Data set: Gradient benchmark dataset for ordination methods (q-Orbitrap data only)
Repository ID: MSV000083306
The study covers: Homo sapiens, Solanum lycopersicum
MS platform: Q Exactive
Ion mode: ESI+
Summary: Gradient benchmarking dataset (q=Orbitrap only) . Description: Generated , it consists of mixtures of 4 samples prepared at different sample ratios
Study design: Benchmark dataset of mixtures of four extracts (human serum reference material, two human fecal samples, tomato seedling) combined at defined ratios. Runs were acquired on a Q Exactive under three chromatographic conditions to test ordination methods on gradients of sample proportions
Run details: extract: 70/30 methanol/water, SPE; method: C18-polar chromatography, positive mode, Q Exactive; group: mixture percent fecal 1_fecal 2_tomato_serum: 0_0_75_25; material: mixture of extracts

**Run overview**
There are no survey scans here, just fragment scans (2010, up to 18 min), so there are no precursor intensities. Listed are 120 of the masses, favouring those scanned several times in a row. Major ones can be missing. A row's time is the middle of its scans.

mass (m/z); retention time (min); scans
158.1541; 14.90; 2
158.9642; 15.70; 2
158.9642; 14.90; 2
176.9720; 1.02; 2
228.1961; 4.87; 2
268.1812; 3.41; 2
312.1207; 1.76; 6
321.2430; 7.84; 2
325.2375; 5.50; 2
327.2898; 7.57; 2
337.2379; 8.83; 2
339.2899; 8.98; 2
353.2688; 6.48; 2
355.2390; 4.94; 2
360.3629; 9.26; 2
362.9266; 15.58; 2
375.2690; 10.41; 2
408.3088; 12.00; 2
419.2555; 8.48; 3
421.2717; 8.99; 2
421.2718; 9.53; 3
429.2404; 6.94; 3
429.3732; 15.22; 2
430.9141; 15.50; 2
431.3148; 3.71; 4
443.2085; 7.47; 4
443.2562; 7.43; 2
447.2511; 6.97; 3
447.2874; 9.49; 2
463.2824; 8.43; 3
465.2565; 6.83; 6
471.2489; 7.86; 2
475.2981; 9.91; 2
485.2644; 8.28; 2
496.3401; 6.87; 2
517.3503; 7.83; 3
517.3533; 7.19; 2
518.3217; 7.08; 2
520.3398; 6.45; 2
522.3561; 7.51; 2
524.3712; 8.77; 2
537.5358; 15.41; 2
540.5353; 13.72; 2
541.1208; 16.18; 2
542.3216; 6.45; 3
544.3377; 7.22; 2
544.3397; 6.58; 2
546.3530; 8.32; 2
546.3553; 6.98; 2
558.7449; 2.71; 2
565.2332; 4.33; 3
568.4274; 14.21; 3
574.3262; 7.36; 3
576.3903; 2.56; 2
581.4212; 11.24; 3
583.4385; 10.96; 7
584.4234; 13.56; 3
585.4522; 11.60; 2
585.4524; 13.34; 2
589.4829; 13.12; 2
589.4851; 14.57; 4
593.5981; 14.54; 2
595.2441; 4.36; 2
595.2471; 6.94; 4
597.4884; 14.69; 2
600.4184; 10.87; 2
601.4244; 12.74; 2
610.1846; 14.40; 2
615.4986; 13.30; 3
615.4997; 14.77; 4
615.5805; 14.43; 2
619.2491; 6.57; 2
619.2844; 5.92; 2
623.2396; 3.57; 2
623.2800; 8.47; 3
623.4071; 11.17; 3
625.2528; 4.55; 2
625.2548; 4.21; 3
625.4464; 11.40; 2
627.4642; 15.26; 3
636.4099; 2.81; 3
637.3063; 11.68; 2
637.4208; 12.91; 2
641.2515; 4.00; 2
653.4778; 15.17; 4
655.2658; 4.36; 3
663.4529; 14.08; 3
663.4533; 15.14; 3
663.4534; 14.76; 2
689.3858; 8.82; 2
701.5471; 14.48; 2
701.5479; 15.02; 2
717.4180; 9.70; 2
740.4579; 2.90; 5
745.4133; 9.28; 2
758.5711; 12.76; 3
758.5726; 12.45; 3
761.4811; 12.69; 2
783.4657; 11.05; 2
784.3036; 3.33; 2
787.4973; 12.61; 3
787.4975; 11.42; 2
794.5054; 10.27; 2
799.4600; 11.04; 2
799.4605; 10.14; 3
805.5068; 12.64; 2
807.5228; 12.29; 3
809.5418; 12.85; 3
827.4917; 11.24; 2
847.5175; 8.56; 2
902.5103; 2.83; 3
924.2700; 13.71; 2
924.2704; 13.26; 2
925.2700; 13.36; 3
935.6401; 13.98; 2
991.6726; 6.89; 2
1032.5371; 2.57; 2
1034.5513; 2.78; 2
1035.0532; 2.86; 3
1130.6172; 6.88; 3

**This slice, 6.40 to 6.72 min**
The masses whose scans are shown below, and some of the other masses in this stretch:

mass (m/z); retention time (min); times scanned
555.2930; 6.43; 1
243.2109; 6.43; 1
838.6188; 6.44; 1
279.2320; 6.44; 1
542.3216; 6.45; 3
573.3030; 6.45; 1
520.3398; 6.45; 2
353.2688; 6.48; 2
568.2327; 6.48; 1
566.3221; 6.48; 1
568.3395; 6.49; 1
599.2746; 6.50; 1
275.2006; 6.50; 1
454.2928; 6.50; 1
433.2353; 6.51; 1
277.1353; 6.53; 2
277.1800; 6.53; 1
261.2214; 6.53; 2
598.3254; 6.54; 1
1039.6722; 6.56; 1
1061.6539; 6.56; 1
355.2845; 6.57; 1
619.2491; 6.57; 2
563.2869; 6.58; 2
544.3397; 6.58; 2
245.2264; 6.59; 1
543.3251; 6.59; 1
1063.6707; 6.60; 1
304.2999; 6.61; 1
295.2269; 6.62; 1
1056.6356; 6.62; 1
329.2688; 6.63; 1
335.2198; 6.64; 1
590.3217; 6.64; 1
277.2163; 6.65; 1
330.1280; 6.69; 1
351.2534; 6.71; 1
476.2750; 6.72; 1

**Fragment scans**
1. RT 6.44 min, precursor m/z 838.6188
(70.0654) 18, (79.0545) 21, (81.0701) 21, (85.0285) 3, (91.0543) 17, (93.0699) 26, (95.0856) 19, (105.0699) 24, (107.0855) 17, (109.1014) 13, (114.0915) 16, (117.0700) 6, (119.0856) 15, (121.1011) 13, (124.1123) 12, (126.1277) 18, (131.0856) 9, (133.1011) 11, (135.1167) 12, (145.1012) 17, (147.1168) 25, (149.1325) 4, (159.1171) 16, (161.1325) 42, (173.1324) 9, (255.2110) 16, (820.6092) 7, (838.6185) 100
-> Precursor loses H2O to 820.6092. Fragments with one fitting formula: 173.1324 C13H17+, 161.1325 C12H17+, 159.1171 C12H15+, 149.1325 C11H17+, 147.1168 C11H15+, 145.1012 C11H13+, 135.1167 C10H15+, 133.1011 C10H13+, 131.0856 C10H11+, 126.1277 C8H16N+, 124.1123 C8H14N+, 119.0856 C9H11+, 117.0700 C9H9+, 114.0915 C6H12NO+, 109.1014 C8H13+, 107.0855 C8H11+, 105.0699 C8H9+, 95.0856 C7H11+, 93.0699 C7H9+, 91.0543 C7H7+, 85.0285 C4H5O2+, 81.0701 C6H9+, 79.0545 C6H7+, 70.0654 C4H8N+. Often a marker: 91.0543 (benzyl or tropylium), 70.0654 (proline immonium); isomers are possible.

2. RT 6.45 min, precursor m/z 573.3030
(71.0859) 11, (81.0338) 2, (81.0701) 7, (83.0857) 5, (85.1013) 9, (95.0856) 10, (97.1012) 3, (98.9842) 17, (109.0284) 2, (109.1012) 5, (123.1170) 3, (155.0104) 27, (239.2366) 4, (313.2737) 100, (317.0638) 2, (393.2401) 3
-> Tentative composition C25H50O12P+. This ion alone may not settle the call. Confidence 0.73.
Peaks:
  m/z 71.0859 C5H11+
  m/z 81.0701 C6H9+
  m/z 83.0857 C6H11+
  m/z 85.1013 C6H13+
  m/z 95.0856 C7H11+
  m/z 98.9842 H4O4P+
  m/z 109.1012 C8H13+
  m/z 155.0104 C3H8O5P+
  m/z 313.2737 C19H37O3+

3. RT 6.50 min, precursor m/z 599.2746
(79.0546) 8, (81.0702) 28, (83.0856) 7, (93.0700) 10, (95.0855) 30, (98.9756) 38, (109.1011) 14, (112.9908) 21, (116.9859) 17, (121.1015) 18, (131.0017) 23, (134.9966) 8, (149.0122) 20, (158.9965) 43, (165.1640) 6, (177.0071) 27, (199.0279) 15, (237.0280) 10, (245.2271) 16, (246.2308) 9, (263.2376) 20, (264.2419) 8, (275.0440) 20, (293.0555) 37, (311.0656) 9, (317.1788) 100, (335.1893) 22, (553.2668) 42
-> Fragments with one fitting formula: 165.1640 C12H21+, 109.1011 C8H13+, 95.0855 C7H11+, 93.0700 C7H9+, 83.0856 C6H11+, 81.0702 C6H9+, 79.0546 C6H7+.

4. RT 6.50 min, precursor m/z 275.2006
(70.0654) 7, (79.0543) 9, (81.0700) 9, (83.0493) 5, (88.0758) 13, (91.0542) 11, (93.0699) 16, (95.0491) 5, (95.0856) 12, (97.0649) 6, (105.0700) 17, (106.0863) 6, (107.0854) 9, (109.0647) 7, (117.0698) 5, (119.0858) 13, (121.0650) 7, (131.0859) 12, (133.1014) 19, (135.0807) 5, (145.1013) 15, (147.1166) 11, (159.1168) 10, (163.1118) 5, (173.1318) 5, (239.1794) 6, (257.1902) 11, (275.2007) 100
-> Precursor loses H2O to 257.1902, 2 H2O to 239.1794. Fragments with one fitting formula: 163.1118 C11H15O+, 159.1168 C12H15+, 147.1166 C11H15+, 145.1013 C11H13+, 135.0807 C9H11O+, 133.1014 C10H13+, 131.0859 C10H11+, 121.0650 C8H9O+, 119.0858 C9H11+, 117.0698 C9H9+, 109.0647 C7H9O+, 107.0854 C8H11+, 105.0700 C8H9+, 97.0649 C6H9O+, 95.0856 C7H11+, 95.0491 C6H7O+, 93.0699 C7H9+, 91.0542 C7H7+, 83.0493 C5H7O+, 81.0700 C6H9+, 79.0543 C6H7+, 70.0654 C4H8N+. Often a marker: 91.0542 (benzyl or tropylium), 70.0654 (proline immonium); isomers are possible.

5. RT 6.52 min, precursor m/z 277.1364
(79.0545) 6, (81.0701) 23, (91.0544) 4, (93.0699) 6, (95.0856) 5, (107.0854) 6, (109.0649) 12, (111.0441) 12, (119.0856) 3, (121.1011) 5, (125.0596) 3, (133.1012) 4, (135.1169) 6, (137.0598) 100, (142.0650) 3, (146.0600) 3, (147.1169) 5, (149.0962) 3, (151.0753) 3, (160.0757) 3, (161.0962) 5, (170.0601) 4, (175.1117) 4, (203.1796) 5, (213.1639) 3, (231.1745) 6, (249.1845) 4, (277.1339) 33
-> Fragments with one fitting formula: 135.1169 C10H15+, 109.0649 C7H9O+, 107.0854 C8H11+, 95.0856 C7H11+, 93.0699 C7H9+, 81.0701 C6H9+, 79.0545 C6H7+.

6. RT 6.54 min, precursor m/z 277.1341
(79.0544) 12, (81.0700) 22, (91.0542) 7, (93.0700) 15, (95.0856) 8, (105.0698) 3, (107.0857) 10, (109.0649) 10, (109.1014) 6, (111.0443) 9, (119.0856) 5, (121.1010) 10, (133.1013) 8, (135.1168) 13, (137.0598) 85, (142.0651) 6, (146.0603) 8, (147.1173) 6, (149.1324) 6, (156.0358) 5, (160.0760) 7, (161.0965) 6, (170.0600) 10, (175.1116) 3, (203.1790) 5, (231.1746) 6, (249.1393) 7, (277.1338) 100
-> Fragments with one fitting formula: 149.1324 C11H17+, 147.1173 C11H15+, 142.0651 C10H8N+, 135.1168 C10H15+, 133.1013 C10H13+, 119.0856 C9H11+, 109.1014 C8H13+, 109.0649 C7H9O+, 107.0857 C8H11+, 95.0856 C7H11+, 93.0700 C7H9+, 91.0542 C7H7+, 81.0700 C6H9+, 79.0544 C6H7+.

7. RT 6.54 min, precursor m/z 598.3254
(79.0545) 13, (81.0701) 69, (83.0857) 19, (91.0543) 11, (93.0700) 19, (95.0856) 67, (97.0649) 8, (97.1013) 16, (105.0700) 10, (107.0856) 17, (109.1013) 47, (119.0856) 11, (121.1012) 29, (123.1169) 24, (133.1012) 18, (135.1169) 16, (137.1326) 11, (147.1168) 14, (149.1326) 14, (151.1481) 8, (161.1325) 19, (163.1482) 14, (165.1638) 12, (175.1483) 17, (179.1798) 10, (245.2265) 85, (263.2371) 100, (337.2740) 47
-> Tentatively the lipid SQMG 18:2 (C27H48O11S, [M+NH4]+). Confidence 0.57.
Peaks:
  m/z 79.0545 C6H7+
  m/z 81.0701 C6H9+
  m/z 83.0857 C6H11+
  m/z 91.0543 C7H7+
  m/z 93.0700 C7H9+
  m/z 95.0856 C7H11+
  m/z 97.0649 C6H9O+
  m/z 97.1013 C7H13+
  m/z 105.0700 C8H9+
  m/z 107.0856 C8H11+
  m/z 109.1013 C8H13+
  m/z 119.0856 C9H11+
  m/z 123.1169 C9H15+
  m/z 133.1012 C10H13+
  m/z 135.1169 C10H15+
  m/z 137.1326 C10H17+
  m/z 147.1168 C11H15+
  m/z 149.1326 C11H17+
  m/z 151.1481 C11H19+
  m/z 161.1325 C12H17+
  m/z 163.1482 C12H19+
  m/z 165.1638 C12H21+
  m/z 175.1483 C13H19+
  m/z 179.1798 C13H23+
  m/z 245.2265 C18H29+
  m/z 263.2371 C18H31O+
  m/z 337.2740 C21H37O3+

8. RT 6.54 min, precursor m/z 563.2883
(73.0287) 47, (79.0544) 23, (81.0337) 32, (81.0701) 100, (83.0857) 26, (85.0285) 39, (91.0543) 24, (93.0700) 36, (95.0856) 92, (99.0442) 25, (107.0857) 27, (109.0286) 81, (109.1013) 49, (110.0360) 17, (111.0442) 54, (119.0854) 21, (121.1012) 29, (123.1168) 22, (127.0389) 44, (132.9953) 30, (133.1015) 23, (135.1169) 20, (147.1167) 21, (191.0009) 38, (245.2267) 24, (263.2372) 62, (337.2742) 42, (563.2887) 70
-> Appears at about the same time as scan 7, and the two masses fit one molecule, C27H48O11S, as [M+NH4]+ there and [M+H-H2O]+ here. From this scan alone: Candidate ion formulas, none certain: C27H47O10S+, score 0.67. Assuming C27H47O10S+: fragment formulas: 337.2742 C21H37O3+, 263.2372 C18H31O+, 245.2267 C18H29+, 191.0009 C6H7O5S+, 147.1167 C11H15+, 135.1169 C10H15+, 133.1015 C10H13+, 132.9953 C4H5O3S+, 127.0389 C6H7O3+, 123.1168 C9H15+, 119.0854 C9H11+, 111.0442 C6H7O2+, 109.1013 C8H13+, 109.0286 C6H5O2+, 107.0857 C8H11+, 99.0442 C5H7O2+, 95.0856 C7H11+, 93.0700 C7H9+, 91.0543 C7H7+, 85.0285 C4H5O2+, 83.0857 C6H11+, 81.0701 C6H9+, 81.0337 C5H5O+, 79.0544 C6H7+, 73.0287 C3H5O2+.

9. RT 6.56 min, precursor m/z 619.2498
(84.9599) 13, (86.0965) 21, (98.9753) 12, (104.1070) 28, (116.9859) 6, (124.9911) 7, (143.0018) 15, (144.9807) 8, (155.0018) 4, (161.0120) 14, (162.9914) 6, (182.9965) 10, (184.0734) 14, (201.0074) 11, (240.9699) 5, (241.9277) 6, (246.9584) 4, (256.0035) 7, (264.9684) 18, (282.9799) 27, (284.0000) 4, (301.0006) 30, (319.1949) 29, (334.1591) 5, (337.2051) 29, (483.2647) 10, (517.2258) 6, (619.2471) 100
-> Fragments with one fitting formula: 104.1070 C5H14NO+, 86.0965 C5H12N+. Often a marker: 104.1070 (choline); isomers are possible.

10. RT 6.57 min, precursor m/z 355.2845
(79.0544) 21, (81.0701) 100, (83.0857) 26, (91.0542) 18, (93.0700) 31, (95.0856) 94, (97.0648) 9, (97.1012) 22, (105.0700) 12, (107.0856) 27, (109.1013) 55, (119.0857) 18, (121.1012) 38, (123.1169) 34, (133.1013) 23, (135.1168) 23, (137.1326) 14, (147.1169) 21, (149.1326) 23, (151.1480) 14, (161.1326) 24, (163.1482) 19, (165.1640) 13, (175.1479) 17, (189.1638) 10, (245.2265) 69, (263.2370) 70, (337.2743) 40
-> C21H39O4+; most likely C21H38O4 as [M+H]+. No structure assigned. Confidence 0.96.
Peaks:
  m/z 79.0544 C6H7+
  m/z 81.0701 C6H9+
  m/z 83.0857 C6H11+
  m/z 91.0542 C7H7+
  m/z 93.0700 C7H9+
  m/z 95.0856 C7H11+
  m/z 97.0648 C6H9O+
  m/z 97.1012 C7H13+
  m/z 105.0700 C8H9+
  m/z 107.0856 C8H11+
  m/z 109.1013 C8H13+
  m/z 119.0857 C9H11+
  m/z 123.1169 C9H15+
  m/z 133.1013 C10H13+
  m/z 135.1168 C10H15+
  m/z 137.1326 C10H17+
  m/z 147.1169 C11H15+
  m/z 149.1326 C11H17+
  m/z 151.1480 C11H19+
  m/z 161.1326 C12H17+
  m/z 163.1482 C12H19+
  m/z 165.1640 C12H21+
  m/z 175.1479 C13H19+
  m/z 189.1638 C14H21+
  m/z 245.2265 C18H29+
  m/z 263.2370 C18H31O+
  m/z 337.2743 C21H37O3+

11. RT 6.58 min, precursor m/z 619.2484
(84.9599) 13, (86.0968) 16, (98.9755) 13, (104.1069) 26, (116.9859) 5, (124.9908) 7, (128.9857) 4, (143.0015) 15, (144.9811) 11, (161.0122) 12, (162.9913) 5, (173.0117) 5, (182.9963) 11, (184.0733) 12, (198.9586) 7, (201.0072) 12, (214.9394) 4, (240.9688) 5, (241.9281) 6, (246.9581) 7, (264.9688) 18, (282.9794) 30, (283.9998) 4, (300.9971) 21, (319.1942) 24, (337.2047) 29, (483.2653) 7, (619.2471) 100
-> Fragments with one fitting formula: 104.1069 C5H14NO+, 86.0968 C5H12N+. Often a marker: 104.1069 (choline); isomers are possible.

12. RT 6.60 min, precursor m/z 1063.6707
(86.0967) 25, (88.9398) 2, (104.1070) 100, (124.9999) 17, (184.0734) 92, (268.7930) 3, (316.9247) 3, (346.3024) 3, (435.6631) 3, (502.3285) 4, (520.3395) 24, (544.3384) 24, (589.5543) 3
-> Fragments with one fitting formula: 104.1070 C5H14NO+, 86.0967 C5H12N+. Often a marker: 104.1070 (choline); isomers are possible.

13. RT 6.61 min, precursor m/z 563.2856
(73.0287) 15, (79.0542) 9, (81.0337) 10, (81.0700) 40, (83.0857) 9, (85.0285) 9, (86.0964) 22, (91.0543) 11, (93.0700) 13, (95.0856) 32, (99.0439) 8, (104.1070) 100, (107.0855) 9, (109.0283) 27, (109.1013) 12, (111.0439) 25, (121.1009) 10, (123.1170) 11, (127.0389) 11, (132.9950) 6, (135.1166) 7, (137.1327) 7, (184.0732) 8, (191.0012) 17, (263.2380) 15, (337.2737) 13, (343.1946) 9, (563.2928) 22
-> Elutes with scan 7, and the two masses fit one molecule, C27H48O11S, as [M+NH4]+ there and [M+H-H2O]+ here. From this scan alone: Fragments with one fitting formula: 137.1327 C10H17+, 135.1166 C10H15+, 127.0389 C6H7O3+, 123.1170 C9H15+, 111.0439 C6H7O2+, 109.1013 C8H13+, 109.0283 C6H5O2+, 107.0855 C8H11+, 104.1070 C5H14NO+, 99.0439 C5H7O2+, 95.0856 C7H11+, 93.0700 C7H9+, 91.0543 C7H7+, 86.0964 C5H12N+, 85.0285 C4H5O2+, 83.0857 C6H11+, 81.0700 C6H9+, 81.0337 C5H5O+, 79.0542 C6H7+, 73.0287 C3H5O2+. Often a marker: 104.1070 (choline); isomers are possible.

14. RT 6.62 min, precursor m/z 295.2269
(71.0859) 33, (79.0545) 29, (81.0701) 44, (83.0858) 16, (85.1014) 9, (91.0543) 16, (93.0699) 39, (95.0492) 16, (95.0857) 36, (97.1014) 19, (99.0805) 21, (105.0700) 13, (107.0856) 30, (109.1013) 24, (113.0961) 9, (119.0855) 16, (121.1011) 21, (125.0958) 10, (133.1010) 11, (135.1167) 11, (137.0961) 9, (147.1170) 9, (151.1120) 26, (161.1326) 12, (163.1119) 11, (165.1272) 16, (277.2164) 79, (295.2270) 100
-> Ion formula C18H31O3+; adduct and structure open. Confidence 1.00.
Peaks:
  m/z 71.0859 C5H11+
  m/z 79.0545 C6H7+
  m/z 81.0701 C6H9+
  m/z 83.0858 C6H11+
  m/z 85.1014 C6H13+
  m/z 91.0543 C7H7+
  m/z 93.0699 C7H9+
  m/z 95.0492 C6H7O+
  m/z 95.0857 C7H11+
  m/z 97.1014 C7H13+
  m/z 99.0805 C6H11O+
  m/z 105.0700 C8H9+
  m/z 107.0856 C8H11+
  m/z 109.1013 C8H13+
  m/z 113.0961 C7H13O+
  m/z 119.0855 C9H11+
  m/z 125.0958 C8H13O+
  m/z 133.1010 C10H13+
  m/z 135.1167 C10H15+
  m/z 137.0961 C9H13O+
  m/z 147.1170 C11H15+
  m/z 151.1120 C10H15O+
  m/z 161.1326 C12H17+
  m/z 163.1119 C11H15O+
  m/z 165.1272 C11H17O+
  m/z 277.2164 C18H29O2+
  m/z 295.2270 C18H31O3+ precursor

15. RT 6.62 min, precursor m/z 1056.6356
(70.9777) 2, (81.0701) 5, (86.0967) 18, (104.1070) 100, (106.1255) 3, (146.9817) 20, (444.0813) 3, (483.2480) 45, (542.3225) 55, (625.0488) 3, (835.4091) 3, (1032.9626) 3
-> Fragments with one fitting formula: 104.1070 C5H14NO+, 86.0967 C5H12N+, 81.0701 C6H9+. Often a marker: 104.1070 (choline), 86.0967 (leucine or isoleucine immonium); isomers are possible.

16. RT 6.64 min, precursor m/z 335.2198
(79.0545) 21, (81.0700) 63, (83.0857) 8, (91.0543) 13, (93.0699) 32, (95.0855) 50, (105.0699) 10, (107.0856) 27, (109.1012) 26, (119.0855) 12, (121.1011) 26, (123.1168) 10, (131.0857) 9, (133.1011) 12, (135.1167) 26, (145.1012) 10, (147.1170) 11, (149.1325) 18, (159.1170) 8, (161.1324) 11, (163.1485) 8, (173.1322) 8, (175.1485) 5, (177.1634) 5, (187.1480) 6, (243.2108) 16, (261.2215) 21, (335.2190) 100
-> C18H32NaO4+; most likely C18H32O4 as [M+Na]+. No structure assigned. Confidence 0.92.
Peaks:
  m/z 79.0545 C6H7+
  m/z 81.0700 C6H9+
  m/z 83.0857 C6H11+
  m/z 91.0543 C7H7+
  m/z 93.0699 C7H9+
  m/z 95.0855 C7H11+
  m/z 105.0699 C8H9+
  m/z 107.0856 C8H11+
  m/z 109.1012 C8H13+
  m/z 119.0855 C9H11+
  m/z 123.1168 C9H15+
  m/z 131.0857 C10H11+
  m/z 133.1011 C10H13+
  m/z 135.1167 C10H15+
  m/z 145.1012 C11H13+
  m/z 147.1170 C11H15+
  m/z 149.1325 C11H17+
  m/z 159.1170 C12H15+
  m/z 161.1324 C12H17+
  m/z 163.1485 C12H19+
  m/z 173.1322 C13H17+
  m/z 175.1485 C13H19+
  m/z 177.1634 C13H21+
  m/z 243.2108 C18H27+
  m/z 261.2215 C18H29O+
  m/z 335.2190 C18H32NaO4+ precursor

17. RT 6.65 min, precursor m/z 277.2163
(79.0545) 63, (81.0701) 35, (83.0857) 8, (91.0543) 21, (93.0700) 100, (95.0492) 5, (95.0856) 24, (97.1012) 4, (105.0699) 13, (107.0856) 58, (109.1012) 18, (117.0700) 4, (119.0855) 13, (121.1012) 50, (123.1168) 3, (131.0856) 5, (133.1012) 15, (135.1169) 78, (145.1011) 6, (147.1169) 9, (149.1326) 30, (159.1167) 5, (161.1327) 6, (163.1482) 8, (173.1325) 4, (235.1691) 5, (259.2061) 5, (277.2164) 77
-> Ion formula C18H29O2+; adduct and structure open. Confidence 1.00.
Peaks:
  m/z 79.0545 C6H7+
  m/z 81.0701 C6H9+
  m/z 83.0857 C6H11+
  m/z 91.0543 C7H7+
  m/z 93.0700 C7H9+
  m/z 95.0492 C6H7O+
  m/z 95.0856 C7H11+
  m/z 105.0699 C8H9+
  m/z 107.0856 C8H11+
  m/z 109.1012 C8H13+
  m/z 119.0855 C9H11+
  m/z 131.0856 C10H11+
  m/z 133.1012 C10H13+
  m/z 135.1169 C10H15+
  m/z 145.1011 C11H13+
  m/z 147.1169 C11H15+
  m/z 149.1326 C11H17+
  m/z 159.1167 C12H15+
  m/z 161.1327 C12H17+
  m/z 163.1482 C12H19+
  m/z 235.1691 C15H23O2+
  m/z 259.2061 C18H27O+
  m/z 277.2164 C18H29O2+ precursor

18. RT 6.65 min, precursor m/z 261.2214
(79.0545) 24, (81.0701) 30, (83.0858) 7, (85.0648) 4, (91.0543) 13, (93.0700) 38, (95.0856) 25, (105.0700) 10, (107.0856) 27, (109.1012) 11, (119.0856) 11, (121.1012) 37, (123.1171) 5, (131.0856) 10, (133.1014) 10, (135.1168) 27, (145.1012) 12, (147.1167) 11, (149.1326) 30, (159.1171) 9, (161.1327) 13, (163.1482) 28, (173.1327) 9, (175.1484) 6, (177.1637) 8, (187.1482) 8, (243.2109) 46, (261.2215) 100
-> Ion formula C18H29O+; adduct and structure open. Confidence 1.00. Likely class: Fatty Acyls.
Peaks:
  m/z 79.0545 C6H7+
  m/z 81.0701 C6H9+
  m/z 83.0858 C6H11+
  m/z 85.0648 C5H9O+
  m/z 91.0543 C7H7+
  m/z 93.0700 C7H9+
  m/z 95.0856 C7H11+
  m/z 105.0700 C8H9+
  m/z 107.0856 C8H11+
  m/z 109.1012 C8H13+
  m/z 119.0856 C9H11+
  m/z 123.1171 C9H15+
  m/z 131.0856 C10H11+
  m/z 133.1014 C10H13+
  m/z 135.1168 C10H15+
  m/z 145.1012 C11H13+
  m/z 147.1167 C11H15+
  m/z 149.1326 C11H17+
  m/z 159.1171 C12H15+
  m/z 161.1327 C12H17+
  m/z 163.1482 C12H19+
  m/z 173.1327 C13H17+
  m/z 175.1484 C13H19+
  m/z 177.1637 C13H21+
  m/z 187.1482 C14H19+
  m/z 243.2109 C18H27+
  m/z 261.2215 C18H29O+ precursor

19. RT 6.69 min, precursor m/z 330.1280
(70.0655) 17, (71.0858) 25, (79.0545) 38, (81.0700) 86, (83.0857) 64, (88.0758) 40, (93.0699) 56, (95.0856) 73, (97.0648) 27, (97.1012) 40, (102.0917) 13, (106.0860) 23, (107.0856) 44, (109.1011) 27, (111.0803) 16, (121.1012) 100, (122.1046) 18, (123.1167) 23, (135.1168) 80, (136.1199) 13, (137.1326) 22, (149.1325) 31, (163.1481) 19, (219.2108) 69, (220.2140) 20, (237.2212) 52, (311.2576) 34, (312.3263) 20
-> Fragments with one fitting formula: 149.1325 C11H17+, 137.1326 C10H17+, 135.1168 C10H15+, 123.1167 C9H15+, 111.0803 C7H11O+, 109.1011 C8H13+, 107.0856 C8H11+, 106.0860 C4H12NO2+, 102.0917 C5H12NO+, 97.1012 C7H13+, 97.0648 C6H9O+, 95.0856 C7H11+, 93.0699 C7H9+, 88.0758 C4H10NO+, 83.0857 C6H11+, 81.0700 C6H9+, 79.0545 C6H7+, 71.0858 C5H11+, 70.0655 C4H8N+. Often a marker: 70.0655 (proline immonium); isomers are possible.

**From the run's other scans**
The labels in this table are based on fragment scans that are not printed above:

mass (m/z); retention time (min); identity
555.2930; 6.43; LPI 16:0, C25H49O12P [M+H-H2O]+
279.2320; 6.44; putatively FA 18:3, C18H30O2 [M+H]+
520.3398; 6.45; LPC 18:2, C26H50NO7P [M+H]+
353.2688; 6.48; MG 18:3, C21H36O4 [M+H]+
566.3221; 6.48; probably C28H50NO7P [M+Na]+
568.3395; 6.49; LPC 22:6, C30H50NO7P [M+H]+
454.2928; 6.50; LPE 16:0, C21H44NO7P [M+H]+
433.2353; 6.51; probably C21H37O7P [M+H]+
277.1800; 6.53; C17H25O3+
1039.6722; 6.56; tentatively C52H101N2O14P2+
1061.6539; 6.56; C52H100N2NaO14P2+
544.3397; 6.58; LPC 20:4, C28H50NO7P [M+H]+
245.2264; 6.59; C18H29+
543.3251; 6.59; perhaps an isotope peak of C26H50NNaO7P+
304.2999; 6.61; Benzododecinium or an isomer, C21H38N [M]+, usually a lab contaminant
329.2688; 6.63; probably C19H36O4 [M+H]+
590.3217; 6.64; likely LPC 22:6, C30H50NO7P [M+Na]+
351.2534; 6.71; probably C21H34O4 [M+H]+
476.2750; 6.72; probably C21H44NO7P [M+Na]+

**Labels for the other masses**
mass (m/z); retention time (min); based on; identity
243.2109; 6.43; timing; probably [M+H-2H2O]+ of the molecule that gives 279.2320 (putatively FA 18:3)
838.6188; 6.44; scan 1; unknown
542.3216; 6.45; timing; probably [M+Na]+ of the molecule that gives 520.3398 (LPC 18:2)
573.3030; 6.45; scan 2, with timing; probably [M+H]+ of the molecule that gives 555.2930 (LPI 16:0)
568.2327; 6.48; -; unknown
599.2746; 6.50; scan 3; unknown
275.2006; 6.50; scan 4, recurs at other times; unknown (perhaps background, or a peak's tail)
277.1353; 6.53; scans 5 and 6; unknown
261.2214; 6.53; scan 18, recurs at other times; C18H29O+ (perhaps background, or a peak's tail)
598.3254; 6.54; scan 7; tentatively SQMG 18:2, C27H48O11S [M+NH4]+
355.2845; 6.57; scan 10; probably C21H38O4 [M+H]+
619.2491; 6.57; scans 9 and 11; unknown
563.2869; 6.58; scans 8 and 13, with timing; probably [M+H-H2O]+ of the molecule that gives 598.3254 (tentatively SQMG 18:2)
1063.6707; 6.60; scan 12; unknown
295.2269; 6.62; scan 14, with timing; probably [M+H-H2O]+ of the molecule that gives 335.2198 (C18H32O4)
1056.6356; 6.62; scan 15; unknown
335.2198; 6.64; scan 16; probably C18H32O4 [M+Na]+
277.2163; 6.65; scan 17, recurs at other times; C18H29O2+ (perhaps background, or a peak's tail)
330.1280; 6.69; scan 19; unknown

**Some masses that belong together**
- At 6.43 min, 2 masses probably come from one molecule, LPI 16:0 (C25H49O12P): 555.2930 [M+H-H2O]+ and 573.3030 [M+H]+.
- At 6.44 min, 2 masses probably come from one molecule, putatively FA 18:3 (C18H30O2): 279.2320 [M+H]+ and 243.2109 [M+H-2H2O]+.
- At 6.45 min, 2 masses probably come from one molecule, LPC 18:2 (C26H50NO7P): 520.3398 [M+H]+ and 542.3216 [M+Na]+.
- At 6.54 min, 2 masses probably come from one molecule, tentatively SQMG 18:2 (C27H48O11S): 598.3254 [M+NH4]+ and 563.2869 [M+H-H2O]+.
- At 6.64 min, 2 masses probably come from one molecule, C18H32O4: 335.2198 [M+Na]+ and 295.2269 [M+H-H2O]+.